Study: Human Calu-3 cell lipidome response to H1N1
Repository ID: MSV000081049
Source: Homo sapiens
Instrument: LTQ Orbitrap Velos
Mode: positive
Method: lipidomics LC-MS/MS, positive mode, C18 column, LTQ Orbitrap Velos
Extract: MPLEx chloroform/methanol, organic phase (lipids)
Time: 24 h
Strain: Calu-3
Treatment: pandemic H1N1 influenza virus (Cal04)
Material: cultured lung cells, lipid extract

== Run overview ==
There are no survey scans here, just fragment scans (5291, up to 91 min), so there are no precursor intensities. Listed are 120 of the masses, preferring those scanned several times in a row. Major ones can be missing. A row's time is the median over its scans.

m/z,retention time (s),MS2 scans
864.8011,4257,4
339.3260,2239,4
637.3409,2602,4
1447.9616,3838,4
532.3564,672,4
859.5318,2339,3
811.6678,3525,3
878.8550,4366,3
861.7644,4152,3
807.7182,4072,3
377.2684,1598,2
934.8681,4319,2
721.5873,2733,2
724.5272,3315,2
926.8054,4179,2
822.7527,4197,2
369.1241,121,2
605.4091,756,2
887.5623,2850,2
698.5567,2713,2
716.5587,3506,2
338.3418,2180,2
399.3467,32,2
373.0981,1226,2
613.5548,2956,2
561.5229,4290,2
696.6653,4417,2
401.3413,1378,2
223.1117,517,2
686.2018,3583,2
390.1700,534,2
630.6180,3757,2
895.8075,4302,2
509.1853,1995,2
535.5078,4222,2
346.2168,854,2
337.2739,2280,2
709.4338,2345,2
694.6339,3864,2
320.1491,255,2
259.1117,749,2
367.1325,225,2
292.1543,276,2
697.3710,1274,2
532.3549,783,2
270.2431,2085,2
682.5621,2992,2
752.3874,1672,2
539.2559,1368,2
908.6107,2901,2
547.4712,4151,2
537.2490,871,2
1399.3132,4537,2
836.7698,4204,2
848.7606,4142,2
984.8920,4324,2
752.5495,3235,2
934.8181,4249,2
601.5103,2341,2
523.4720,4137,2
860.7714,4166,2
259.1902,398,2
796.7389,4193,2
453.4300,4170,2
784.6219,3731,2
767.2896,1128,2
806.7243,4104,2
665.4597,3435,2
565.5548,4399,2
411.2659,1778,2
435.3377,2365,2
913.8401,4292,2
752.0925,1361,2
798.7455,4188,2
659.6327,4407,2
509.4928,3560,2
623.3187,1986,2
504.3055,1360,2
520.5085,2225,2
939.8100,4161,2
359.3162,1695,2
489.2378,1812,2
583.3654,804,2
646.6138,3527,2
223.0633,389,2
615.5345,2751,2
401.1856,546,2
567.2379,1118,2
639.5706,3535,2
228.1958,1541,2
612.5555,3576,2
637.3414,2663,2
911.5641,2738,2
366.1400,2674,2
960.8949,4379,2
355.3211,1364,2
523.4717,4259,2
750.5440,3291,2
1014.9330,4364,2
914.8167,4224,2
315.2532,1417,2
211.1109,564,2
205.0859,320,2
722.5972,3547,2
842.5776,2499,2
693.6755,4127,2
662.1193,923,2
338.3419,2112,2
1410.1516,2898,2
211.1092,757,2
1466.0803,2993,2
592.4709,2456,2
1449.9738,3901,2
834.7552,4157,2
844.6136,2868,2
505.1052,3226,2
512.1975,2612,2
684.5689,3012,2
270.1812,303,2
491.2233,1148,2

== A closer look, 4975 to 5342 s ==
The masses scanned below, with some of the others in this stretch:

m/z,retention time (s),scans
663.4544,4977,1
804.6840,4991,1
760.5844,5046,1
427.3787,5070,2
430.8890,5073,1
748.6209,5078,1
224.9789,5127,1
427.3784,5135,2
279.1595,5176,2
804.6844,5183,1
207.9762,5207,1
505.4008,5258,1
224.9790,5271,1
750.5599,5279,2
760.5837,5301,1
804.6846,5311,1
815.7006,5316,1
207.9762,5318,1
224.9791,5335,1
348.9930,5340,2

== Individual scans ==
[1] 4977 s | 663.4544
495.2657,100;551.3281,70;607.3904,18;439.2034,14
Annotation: The precursor loses C4H8 (butene) to 607.3904. Neutral formula C42H63O4P ([M+H]+); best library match Tris(2,4-di-tert-butylphenyl)phosphate, SMILES CC(C)(C)c1ccc(OP(=O)(Oc2ccc(C(C)(C)C)cc2C(C)(C)C)Oc2ccc(C(C)(C)C)cc2C(C)(C)C)c(C(C)(C)C)c1.

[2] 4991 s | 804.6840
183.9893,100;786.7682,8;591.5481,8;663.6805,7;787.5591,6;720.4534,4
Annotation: Best ion formula, uncertain: C46H95NO7P+. This scan alone may not settle the call.

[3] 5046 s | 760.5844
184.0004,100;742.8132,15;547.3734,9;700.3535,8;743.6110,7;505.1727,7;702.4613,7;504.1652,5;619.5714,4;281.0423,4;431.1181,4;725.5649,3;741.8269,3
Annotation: The ion is C42H83NO8P+. Likely class: Glycerophospholipids.

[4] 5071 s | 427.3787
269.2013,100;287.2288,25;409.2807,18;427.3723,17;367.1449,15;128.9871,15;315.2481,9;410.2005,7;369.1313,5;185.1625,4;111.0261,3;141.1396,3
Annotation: The ion is C26H51O4+. This scan alone may not settle the call. Much of the strong signal is not assigned to this ion.

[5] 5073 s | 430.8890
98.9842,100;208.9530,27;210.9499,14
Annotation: Likely inorganic or metal-containing ion.

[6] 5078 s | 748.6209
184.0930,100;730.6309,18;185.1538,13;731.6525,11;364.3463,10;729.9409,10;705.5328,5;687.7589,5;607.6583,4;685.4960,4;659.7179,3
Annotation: Best ion formula, uncertain: C42H87NO7P+. This scan alone may not settle the call.

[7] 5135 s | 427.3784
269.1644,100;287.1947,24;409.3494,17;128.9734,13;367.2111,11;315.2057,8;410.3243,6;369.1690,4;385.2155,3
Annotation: The ion is C26H51O4+. This scan alone may not settle the call. Much of the strong signal is not assigned to this ion.

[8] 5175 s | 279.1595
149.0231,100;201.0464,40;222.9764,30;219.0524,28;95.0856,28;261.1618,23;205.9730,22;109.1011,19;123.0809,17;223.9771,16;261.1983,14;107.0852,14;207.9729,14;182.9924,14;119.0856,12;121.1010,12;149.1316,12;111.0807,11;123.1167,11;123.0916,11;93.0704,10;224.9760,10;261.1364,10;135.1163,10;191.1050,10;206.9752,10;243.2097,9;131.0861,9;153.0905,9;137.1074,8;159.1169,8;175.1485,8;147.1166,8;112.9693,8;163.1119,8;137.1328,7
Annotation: Assigned ions: 149.0231 C8H5O3+, 123.0809 C8H11O+, 109.1011 C8H13+, 95.0856 C7H11+. The ion is C16H23O4+.

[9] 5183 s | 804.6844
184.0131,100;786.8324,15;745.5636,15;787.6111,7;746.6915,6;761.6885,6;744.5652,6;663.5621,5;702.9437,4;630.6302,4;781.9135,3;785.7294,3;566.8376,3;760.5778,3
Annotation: Best ion formula, uncertain: C46H95NO7P+. This scan alone may not settle the call.

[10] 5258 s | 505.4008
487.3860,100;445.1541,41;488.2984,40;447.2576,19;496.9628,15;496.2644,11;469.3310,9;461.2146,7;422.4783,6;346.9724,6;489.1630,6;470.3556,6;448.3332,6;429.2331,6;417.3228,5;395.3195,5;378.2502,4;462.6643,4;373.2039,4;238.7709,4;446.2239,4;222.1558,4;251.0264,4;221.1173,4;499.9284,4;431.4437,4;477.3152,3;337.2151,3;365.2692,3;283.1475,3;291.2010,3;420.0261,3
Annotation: Best ion formula, uncertain: C30H53N2O4+.

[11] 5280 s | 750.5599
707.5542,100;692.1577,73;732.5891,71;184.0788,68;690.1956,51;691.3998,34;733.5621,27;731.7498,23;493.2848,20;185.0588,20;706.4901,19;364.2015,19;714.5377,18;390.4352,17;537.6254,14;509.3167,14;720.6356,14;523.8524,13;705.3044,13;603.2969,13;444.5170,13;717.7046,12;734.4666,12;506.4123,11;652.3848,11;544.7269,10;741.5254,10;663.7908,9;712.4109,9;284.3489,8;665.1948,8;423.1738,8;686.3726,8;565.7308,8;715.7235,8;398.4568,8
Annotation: Losses from the precursor: 2 H2O to 714.5377, HNCO to 707.5542. Formula: undetermined. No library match.

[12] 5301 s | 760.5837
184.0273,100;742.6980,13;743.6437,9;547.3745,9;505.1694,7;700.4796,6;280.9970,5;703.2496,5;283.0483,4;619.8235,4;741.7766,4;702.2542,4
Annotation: The ion is C42H83NO8P+. Likely class: Glycerophospholipids.

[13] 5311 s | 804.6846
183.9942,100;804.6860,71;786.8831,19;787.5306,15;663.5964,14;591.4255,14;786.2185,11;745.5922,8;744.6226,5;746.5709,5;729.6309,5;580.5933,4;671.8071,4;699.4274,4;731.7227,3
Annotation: Best ion formula, uncertain: C46H95NO7P+. This scan alone may not settle the call.

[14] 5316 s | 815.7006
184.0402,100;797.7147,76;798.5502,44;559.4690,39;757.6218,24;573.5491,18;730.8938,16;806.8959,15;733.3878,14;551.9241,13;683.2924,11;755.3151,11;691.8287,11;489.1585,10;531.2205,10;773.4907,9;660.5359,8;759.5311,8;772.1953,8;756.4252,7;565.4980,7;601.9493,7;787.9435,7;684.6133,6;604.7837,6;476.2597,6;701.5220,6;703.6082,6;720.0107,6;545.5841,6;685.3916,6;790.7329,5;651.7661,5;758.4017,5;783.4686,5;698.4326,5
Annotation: Best ion formula, uncertain: C47H96N2O6P+.

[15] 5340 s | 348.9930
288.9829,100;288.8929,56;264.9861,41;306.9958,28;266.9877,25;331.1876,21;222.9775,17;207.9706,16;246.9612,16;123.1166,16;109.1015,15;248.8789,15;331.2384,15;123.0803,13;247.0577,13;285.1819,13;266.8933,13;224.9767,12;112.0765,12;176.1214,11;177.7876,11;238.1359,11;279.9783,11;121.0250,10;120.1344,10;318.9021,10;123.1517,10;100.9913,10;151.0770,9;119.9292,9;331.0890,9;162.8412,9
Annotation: Likely inorganic or metal-containing ion.

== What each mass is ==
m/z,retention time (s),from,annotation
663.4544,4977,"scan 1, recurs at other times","putatively Tris(2,4-di-tert-butylphenyl)phosphate, C42H63O4P [M+H]+, usually a lab contaminant (perhaps background, or a peak's tail)"
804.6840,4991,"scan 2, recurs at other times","tentatively C46H95NO7P+ (perhaps background, or a peak's tail)"
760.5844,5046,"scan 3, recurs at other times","C42H83NO8P+ (perhaps background, or a peak's tail)"
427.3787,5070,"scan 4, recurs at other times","probably C26H51O4+ (the spectrum may be mixed) (perhaps background, or a peak's tail)"
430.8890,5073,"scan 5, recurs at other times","probably an inorganic or metal-containing ion (perhaps background, or a peak's tail)"
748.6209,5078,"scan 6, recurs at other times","tentatively C42H87NO7P+ (perhaps background, or a peak's tail)"
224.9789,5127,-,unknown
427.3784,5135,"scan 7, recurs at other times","probably C26H51O4+ (the spectrum may be mixed) (perhaps background, or a peak's tail)"
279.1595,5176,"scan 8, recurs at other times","C16H23O4+ (perhaps background, or a peak's tail)"
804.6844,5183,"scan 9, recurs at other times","tentatively C46H95NO7P+ (perhaps background, or a peak's tail)"
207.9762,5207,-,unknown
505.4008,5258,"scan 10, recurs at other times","tentatively C30H53N2O4+ (perhaps background, or a peak's tail)"
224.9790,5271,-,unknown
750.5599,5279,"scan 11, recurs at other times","unknown (perhaps background, or a peak's tail)"
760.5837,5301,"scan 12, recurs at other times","C42H83NO8P+ (perhaps background, or a peak's tail)"
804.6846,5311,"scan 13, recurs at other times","tentatively C46H95NO7P+ (perhaps background, or a peak's tail)"
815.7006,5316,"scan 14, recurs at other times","tentatively C47H96N2O6P+ (perhaps background, or a peak's tail)"
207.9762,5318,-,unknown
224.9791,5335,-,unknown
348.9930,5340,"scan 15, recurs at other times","probably an inorganic or metal-containing ion (perhaps background, or a peak's tail)"